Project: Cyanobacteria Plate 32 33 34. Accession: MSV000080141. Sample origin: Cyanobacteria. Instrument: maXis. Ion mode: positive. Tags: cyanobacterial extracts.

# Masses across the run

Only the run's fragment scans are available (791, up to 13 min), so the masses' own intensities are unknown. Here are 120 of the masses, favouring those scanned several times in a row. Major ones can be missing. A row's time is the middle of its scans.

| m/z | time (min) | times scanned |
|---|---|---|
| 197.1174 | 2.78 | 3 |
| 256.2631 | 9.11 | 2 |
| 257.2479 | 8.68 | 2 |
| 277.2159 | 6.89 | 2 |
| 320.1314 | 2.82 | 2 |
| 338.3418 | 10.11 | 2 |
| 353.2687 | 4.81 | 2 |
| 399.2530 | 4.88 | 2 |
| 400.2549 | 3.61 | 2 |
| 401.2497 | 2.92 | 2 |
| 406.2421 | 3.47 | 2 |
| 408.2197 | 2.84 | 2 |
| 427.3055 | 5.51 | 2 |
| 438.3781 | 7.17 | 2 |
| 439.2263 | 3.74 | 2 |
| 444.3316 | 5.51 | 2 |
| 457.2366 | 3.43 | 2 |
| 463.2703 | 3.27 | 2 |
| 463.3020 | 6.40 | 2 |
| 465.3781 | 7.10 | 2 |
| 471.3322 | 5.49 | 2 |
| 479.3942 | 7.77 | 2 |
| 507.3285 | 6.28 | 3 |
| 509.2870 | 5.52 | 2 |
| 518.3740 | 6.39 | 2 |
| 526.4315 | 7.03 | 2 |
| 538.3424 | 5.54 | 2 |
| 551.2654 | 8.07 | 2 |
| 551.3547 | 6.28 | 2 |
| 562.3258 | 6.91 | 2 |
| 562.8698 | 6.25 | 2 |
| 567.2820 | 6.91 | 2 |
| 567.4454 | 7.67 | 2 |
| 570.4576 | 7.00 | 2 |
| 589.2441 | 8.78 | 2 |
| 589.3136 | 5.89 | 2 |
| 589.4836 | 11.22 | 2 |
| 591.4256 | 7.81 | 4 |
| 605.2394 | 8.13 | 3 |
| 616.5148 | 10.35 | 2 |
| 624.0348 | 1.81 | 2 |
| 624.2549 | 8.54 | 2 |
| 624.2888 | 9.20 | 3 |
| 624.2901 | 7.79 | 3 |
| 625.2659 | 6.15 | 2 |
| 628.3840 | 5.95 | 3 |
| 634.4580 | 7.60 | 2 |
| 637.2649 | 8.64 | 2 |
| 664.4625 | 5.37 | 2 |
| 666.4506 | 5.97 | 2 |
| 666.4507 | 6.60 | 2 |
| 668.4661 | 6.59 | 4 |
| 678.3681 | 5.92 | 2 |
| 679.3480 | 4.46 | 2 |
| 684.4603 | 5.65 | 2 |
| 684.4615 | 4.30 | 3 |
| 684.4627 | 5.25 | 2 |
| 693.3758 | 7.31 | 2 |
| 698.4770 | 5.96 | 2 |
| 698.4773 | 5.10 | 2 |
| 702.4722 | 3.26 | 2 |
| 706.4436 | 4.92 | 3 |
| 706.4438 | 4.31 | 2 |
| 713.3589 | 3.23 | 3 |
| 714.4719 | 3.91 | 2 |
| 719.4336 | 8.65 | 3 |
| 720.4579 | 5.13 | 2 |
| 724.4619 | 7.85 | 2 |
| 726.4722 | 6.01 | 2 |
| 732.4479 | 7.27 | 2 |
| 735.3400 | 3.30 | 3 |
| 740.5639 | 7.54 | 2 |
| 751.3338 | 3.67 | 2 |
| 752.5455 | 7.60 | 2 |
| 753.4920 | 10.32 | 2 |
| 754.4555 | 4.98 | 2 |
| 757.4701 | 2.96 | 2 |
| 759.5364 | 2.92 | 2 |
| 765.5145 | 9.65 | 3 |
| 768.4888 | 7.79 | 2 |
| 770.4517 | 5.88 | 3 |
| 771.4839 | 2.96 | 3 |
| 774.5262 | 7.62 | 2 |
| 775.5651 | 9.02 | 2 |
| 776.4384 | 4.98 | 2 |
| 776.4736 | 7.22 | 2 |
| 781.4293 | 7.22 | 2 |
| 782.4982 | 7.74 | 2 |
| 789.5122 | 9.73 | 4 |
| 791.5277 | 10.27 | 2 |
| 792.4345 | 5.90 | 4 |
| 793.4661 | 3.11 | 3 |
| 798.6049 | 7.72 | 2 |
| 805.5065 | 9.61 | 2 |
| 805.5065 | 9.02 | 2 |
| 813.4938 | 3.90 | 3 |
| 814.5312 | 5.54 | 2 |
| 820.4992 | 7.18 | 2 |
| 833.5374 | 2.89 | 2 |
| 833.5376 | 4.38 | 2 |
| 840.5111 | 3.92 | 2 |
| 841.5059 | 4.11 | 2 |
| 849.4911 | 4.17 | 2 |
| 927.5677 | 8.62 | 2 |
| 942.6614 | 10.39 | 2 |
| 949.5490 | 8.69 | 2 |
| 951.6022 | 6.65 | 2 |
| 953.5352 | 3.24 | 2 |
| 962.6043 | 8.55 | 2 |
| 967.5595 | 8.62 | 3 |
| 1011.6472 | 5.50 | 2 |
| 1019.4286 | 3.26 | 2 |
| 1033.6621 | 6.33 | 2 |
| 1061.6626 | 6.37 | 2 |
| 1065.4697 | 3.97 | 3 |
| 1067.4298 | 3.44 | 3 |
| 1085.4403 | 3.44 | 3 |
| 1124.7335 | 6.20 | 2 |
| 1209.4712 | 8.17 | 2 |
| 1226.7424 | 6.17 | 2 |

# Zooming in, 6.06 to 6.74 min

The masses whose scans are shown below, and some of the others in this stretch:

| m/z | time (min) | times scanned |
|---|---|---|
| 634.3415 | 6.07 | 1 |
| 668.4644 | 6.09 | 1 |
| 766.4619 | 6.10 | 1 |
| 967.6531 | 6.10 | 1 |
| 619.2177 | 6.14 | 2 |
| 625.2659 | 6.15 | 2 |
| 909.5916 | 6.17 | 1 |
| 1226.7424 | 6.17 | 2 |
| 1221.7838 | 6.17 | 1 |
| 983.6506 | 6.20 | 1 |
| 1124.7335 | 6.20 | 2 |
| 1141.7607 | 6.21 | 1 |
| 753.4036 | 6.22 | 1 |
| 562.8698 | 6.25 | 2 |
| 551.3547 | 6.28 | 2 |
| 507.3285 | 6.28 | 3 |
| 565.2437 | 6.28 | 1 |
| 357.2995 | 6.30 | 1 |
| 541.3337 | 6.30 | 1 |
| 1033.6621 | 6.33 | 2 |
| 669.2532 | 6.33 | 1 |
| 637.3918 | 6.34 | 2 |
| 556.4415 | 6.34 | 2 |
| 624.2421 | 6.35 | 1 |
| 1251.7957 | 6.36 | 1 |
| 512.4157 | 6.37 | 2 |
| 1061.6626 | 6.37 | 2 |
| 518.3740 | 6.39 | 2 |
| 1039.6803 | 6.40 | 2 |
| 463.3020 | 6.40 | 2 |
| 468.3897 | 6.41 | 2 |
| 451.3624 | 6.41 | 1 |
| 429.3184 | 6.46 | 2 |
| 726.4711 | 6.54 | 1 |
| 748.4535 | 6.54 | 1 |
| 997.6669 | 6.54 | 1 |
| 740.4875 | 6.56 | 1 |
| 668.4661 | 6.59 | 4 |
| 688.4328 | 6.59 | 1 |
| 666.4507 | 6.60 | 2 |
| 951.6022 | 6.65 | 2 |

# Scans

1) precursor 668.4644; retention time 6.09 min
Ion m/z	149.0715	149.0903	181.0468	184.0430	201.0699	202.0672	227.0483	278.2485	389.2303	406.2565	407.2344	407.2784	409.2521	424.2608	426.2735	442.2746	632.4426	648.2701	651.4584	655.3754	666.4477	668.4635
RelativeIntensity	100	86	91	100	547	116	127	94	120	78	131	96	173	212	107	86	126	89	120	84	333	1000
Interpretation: Mass differences fit 2 H2O to 632.4426.

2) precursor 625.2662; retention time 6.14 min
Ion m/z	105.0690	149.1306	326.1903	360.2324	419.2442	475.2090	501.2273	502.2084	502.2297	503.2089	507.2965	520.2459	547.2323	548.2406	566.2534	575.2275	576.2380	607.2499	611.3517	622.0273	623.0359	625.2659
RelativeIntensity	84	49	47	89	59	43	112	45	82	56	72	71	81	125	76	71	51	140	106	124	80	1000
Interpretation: Best ion formula, uncertain: C35H37N4O7+. (p = 0.84).
Fragment ions:
105.0690 C8H9+
360.2324 C25H30NO+
475.2090 C29H31O6+
502.2084 C29H30N2O6+•
547.2323 C33H31N4O4+ (C2H6O3 lost)
575.2275 C34H31N4O5+
576.2380 C34H32N4O5+•
625.2659 C35H37N4O7+ (precursor)

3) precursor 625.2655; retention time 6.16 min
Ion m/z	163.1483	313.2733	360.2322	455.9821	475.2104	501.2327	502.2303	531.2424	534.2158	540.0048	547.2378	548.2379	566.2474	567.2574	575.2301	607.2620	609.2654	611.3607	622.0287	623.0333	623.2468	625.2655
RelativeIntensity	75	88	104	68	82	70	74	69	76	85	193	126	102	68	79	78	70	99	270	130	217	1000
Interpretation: Best ion formula, uncertain: C35H37N4O7+. A better scan would help confirm this.

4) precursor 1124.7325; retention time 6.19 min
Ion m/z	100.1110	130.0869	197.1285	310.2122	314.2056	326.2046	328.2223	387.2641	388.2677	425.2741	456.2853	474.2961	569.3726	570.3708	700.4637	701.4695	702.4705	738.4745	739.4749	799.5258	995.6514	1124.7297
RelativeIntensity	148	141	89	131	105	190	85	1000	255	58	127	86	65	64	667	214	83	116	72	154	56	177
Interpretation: By mass alone: 130.0869 C6H12NO2+, 100.1110 C6H14N+.

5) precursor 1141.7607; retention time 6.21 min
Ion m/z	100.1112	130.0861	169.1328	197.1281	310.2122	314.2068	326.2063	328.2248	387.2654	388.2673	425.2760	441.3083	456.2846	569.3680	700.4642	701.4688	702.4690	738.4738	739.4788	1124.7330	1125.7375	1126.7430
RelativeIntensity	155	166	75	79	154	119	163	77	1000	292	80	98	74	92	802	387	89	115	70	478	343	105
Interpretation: Mass differences fit NH3 to 1124.7330. By mass alone: 100.1112 C6H14N+.

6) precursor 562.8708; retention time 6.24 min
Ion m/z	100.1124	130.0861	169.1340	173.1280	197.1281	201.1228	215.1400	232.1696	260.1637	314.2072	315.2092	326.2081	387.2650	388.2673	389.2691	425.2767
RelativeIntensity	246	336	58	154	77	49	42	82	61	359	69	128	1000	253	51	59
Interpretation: By mass alone: 169.1340 C9H17N2O+, 100.1124 C6H14N+.

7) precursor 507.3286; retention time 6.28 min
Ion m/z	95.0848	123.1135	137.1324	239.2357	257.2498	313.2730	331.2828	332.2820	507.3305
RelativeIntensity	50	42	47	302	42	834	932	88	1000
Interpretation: Formula candidates: C27H48NaO7+, score 0.18; C24H47N2O9+, score 0.11. By mass alone: 137.1324 C10H17+, 95.0848 C7H11+.

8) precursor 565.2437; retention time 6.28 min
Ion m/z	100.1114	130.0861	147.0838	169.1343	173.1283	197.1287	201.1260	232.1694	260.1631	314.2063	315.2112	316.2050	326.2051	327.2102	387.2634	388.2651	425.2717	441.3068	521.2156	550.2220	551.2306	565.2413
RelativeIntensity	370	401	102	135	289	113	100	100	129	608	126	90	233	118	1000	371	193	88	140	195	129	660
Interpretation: Formula candidates: C24H41N2O11S+, score 0.08. By mass alone: 169.1343 C9H17N2O+, 100.1114 C6H14N+.

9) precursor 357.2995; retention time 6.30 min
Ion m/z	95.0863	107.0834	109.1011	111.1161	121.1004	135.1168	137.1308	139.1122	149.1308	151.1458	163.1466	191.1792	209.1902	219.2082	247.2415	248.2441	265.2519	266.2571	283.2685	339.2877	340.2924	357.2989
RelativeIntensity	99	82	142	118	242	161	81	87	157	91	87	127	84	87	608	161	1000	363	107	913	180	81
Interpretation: Level 3: C21H40O4 | [M+H]+ | MG 18:1 or isomer.
Fragment ions:
95.0863 C7H11+
109.1011 C8H13+
111.1161 C8H15+
121.1004 C9H13+
135.1168 C10H15+
139.1122 C9H15O+
191.1792 C14H23+
209.1902 C14H25O+
247.2415 C18H31+
265.2519 C18H33O+ (C3H8O3 lost)
339.2877 C21H39O3+ (H2O lost)
357.2989 C21H41O4+ (precursor)

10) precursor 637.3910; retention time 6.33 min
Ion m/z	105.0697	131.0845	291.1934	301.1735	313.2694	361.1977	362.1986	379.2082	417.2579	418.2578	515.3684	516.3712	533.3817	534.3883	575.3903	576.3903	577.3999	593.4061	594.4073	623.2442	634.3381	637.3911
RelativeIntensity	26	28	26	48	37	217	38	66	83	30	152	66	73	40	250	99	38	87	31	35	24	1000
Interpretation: C33H58NaO10+; most likely C33H58O10 as [M+Na]+. No structure assigned. (p = 0.88).
Fragment ions:
105.0697 C8H9+
131.0845 C10H11+
361.1977 C19H30NaO5+
379.2082 C19H32NaO6+
515.3684 C30H52NaO5+
575.3903 C32H56NaO7+ (CH2O3 lost)
593.4061 C32H58NaO8+ (CO2 lost)
637.3911 C33H58NaO10+ (precursor)
Structure candidates for C33H58O10 [M+Na]+, most likely first:
Antibiotic X 14889C, CCC(C(=O)C(C)C(O)C(C)C1OC(O)(CC(=O)O)C(C)CC1C)C1OC(C)(C2(O)OC(CC)(C(C)O)CC2C)CC1C (0.30)
other (0.70)

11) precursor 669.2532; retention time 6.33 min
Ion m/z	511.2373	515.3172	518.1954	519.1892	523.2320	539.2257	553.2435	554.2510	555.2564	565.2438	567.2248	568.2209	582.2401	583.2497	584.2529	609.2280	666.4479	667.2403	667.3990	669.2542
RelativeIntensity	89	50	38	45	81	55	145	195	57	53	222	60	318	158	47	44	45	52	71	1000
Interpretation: Mass differences fit C2H4O2 to 609.2280, C3H2O3 to 583.2497.

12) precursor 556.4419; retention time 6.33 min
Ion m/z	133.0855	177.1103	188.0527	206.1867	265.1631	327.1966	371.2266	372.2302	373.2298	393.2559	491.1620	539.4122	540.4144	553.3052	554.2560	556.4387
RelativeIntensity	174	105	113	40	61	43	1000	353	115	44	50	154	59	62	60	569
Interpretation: Best ion formula, uncertain: C28H62NO9+. The call may need more than this one scan. (p = 0.75).
Fragment ions:
133.0855 C6H13O3+
265.1631 C12H25O6+
371.2266 C16H35O9+
539.4122 C28H59O9+ (NH3 lost)
556.4387 C28H62NO9+ (precursor)
Structure candidates for C28H58O9 [M+NH4]+, most likely first:
Octaethylene glycol monododecyl ether, CCCCCCCCCCCCOCCOCCOCCOCCOCCOCCOCCOCCO (0.47)
other (0.53)

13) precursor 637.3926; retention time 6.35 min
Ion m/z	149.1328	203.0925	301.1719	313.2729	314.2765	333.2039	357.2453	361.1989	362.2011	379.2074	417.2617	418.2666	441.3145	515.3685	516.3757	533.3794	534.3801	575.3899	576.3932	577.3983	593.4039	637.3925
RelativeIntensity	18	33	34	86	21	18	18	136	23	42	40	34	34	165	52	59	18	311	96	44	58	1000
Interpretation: C33H58NaO10+; most likely C33H58O10 as [M+Na]+. No structure assigned. (p = 0.87). Likely class: Prenol lipids.
Fragment ions:
149.1328 C11H17+
203.0925 C9H15O5+
313.2729 C19H37O3+
361.1989 C19H30NaO5+
379.2074 C19H32NaO6+
417.2617 C23H38NaO5+
418.2666 C23H39NaO5+•
515.3685 C30H52NaO5+
516.3757 C30H53NaO5+•
533.3794 C30H54NaO6+
575.3899 C32H56NaO7+ (CH2O3 lost)
593.4039 C32H58NaO8+ (CO2 lost)
637.3925 C33H58NaO10+ (precursor)
Structure candidates for C33H58O10 [M+Na]+, most likely first:
Antibiotic X 14889C, CCC(C(=O)C(C)C(O)C(C)C1OC(O)(CC(=O)O)C(C)CC1C)C1OC(C)(C2(O)OC(CC)(C(C)O)CC2C)CC1C (0.30)
other (0.70)

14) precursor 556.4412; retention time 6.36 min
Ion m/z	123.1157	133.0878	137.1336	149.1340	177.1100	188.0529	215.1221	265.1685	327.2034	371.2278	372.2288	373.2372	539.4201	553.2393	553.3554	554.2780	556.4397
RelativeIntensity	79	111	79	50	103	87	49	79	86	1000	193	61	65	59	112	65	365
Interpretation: Best ion formula, uncertain: C28H62NO9+. The call may need more than this one scan. (p = 0.72).
Fragment ions:
123.1157 C9H15+
327.2034 C14H31O8+
371.2278 C16H35O9+
556.4397 C28H62NO9+ (precursor)
Structure candidates for C28H58O9 [M+NH4]+, most likely first:
Octaethylene glycol monododecyl ether, CCCCCCCCCCCCOCCOCCOCCOCCOCCOCCOCCOCCO (0.42)
other (0.58)

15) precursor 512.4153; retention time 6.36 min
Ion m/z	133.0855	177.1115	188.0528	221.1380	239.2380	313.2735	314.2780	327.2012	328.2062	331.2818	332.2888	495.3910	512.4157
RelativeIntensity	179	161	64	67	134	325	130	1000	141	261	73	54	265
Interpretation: C26H58NO8+; most likely C26H54O8 as [M+NH4]+. No structure assigned. (p = 0.75).
Fragment ions:
133.0855 C6H13O3+
177.1115 C8H17O4+
221.1380 C10H21O5+
239.2380 C16H31O+
327.2012 C14H31O8+
495.3910 C26H55O8+ (NH3 lost)
512.4157 C26H58NO8+ (precursor)
Structure candidates for C26H54O8 [M+NH4]+, most likely first:
Dodecylheptaglycol, CCCCCCCCCCCCOCCOCCOCCOCCOCCOCCOCCO (0.38)
other (0.62)

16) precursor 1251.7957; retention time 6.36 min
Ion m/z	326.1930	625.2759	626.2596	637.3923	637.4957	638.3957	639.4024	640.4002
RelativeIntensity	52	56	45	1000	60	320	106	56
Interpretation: Appears at about the same time as scan 10, and together they fit one molecule, C33H58O10, as [M+Na]+ there and [2M+Na]+ here. The ion is then C66H116NaO20+.

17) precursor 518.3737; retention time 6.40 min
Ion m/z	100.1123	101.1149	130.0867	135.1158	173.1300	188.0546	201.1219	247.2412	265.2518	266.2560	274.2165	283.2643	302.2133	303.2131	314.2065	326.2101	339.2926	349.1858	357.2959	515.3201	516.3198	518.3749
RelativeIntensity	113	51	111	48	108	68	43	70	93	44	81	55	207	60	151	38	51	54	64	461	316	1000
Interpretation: By mass alone: 130.0867 C6H12NO2+, 100.1123 C6H14N+.

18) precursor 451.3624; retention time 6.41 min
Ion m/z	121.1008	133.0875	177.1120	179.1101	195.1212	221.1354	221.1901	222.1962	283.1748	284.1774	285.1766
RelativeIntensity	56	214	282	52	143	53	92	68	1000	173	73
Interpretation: C24H51O7+; most likely C24H50O7 as [M+H]+. No structure assigned. (p = 0.96).
Fragment ions:
121.1008 C9H13+
221.1901 C15H25O+
283.1748 C12H27O7+

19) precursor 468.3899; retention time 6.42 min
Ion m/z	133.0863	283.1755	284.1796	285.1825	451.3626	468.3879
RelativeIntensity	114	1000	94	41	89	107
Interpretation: Appears at about the same time as scan 18, and together they fit one molecule, C24H50O7, as [M+H]+ there and [M+NH4]+ here. So this ion is probably C24H54NO7+.
Fragment ions:
283.1755 C12H27O7+
451.3626 C24H51O7+ (NH3 lost)
468.3879 C24H54NO7+ (precursor)
Structure candidates for C24H50O7 [M+NH4]+, most likely first:
Hexaethylene glycol monododecyl ether, CCCCCCCCCCCCOCCOCCOCCOCCOCCOCCO (0.45)
CCCCCCCCCCC(C)OCCOCCOCCOCCOCCOCCO (in silico) (0.04)
CCCCCCCC(CCCC)OCCOCCOCCOCCOCCOCCO (0.03)
other (0.48)

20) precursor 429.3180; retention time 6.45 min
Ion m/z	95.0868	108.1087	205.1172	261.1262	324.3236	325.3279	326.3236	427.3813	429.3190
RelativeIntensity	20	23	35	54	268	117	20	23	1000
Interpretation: Best ion formula, uncertain: C22H46NaO6+. This ion alone may not settle the call.

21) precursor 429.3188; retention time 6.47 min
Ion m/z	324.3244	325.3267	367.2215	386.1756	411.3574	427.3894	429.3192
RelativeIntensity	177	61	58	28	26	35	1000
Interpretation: The ion is C22H46NaO6+. This ion alone may not settle the call.

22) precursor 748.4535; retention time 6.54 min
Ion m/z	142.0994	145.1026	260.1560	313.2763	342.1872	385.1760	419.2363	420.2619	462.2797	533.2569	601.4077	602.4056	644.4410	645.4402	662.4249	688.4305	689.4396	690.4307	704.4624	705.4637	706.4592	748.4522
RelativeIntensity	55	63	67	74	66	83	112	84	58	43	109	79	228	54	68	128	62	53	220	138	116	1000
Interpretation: Mass differences fit CO2 to 704.4624, C2H4O2 to 688.4305.

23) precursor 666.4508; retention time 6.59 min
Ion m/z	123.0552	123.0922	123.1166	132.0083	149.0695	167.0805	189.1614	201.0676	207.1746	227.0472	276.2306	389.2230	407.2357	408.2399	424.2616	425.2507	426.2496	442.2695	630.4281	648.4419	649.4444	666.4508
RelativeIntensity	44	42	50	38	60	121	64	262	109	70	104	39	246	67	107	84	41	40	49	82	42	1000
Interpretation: Mass differences fit H2O to 648.4419, 2 H2O to 630.4281. By mass alone: 123.1166 C9H15+, 123.0922 C7H11N2+.

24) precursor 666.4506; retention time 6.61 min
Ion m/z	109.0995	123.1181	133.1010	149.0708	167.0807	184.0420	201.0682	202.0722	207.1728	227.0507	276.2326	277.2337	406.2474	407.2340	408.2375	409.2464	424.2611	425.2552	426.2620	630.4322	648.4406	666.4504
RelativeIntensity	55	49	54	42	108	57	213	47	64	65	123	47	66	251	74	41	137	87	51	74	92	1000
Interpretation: Mass differences fit H2O to 648.4406. By mass alone: 133.1010 C10H13+.

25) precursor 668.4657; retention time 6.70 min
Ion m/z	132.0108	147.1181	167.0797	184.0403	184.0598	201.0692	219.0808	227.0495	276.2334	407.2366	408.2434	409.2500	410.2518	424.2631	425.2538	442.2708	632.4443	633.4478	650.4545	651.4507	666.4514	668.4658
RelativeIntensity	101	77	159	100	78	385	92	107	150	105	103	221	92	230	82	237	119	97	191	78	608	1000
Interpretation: Ion C37H67NO7P+; neutral C37H66NO7P, RDBE 6; structure open.
Fragment ions:
184.0403 C11H6NO2+
184.0598 C8H10NO4+
201.0692 C16H9+
219.0808 C16H11O+
276.2334 C18H30NO+
407.2366 C23H36O4P+
408.2434 C23H37O4P+•
409.2500 C23H38O4P+
424.2631 C23H39NO4P+
442.2708 C23H41NO5P+
632.4443 C37H63NO5P+ (2 H2O lost)
633.4478 C37H64NO5P+•
650.4545 C37H65NO6P+ (H2O lost)
668.4658 C37H67NO7P+ (precursor)

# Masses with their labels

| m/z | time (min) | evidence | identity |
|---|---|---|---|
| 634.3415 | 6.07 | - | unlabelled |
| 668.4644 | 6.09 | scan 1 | unlabelled |
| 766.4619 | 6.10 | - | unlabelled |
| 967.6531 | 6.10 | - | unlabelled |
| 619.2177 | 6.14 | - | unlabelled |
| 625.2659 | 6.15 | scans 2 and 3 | tentatively C35H37N4O7+ |
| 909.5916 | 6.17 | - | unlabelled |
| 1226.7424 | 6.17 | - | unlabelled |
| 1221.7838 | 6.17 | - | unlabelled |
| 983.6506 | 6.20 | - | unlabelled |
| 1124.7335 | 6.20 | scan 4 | unlabelled |
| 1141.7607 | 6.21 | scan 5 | unlabelled |
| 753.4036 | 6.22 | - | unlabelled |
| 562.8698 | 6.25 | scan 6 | unlabelled |
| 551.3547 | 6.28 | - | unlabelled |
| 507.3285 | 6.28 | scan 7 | unlabelled |
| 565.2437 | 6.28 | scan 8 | unlabelled |
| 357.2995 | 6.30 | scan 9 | tentatively MG 18:1 or an isomer, C21H40O4 [M+H]+ |
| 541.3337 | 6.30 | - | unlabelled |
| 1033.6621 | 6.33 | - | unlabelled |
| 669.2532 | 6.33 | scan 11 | unlabelled |
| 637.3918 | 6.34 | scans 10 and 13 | probably C33H58O10 [M+Na]+ |
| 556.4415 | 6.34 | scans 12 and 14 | tentatively C28H62NO9+ |
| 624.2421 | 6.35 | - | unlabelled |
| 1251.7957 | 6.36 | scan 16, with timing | probably [2M+Na]+ of the molecule that gives 637.3918 (C33H58O10) |
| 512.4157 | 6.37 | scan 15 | probably C26H54O8 [M+NH4]+ |
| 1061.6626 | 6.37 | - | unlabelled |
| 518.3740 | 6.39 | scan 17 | unlabelled |
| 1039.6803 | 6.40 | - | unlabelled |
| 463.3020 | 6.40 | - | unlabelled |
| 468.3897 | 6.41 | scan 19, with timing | probably [M+NH4]+ of the molecule that gives 451.3624 (C24H50O7) |
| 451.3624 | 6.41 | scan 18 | probably C24H50O7 [M+H]+ |
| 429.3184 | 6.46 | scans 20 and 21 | tentatively C22H46NaO6+ |
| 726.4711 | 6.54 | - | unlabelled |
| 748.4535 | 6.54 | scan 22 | unlabelled |
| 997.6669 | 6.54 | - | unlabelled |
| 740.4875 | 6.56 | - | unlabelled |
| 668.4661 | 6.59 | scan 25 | C37H67NO7P+ |
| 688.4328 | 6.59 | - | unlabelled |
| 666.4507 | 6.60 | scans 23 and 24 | unlabelled |
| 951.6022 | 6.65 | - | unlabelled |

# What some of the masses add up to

- At 6.34 min, 2 masses probably come from one molecule, C33H58O10: 637.3918 [M+Na]+ and 1251.7957 [2M+Na]+.
- At 6.41 min, 2 masses probably come from one molecule, C24H50O7: 451.3624 [M+H]+ and 468.3897 [M+NH4]+.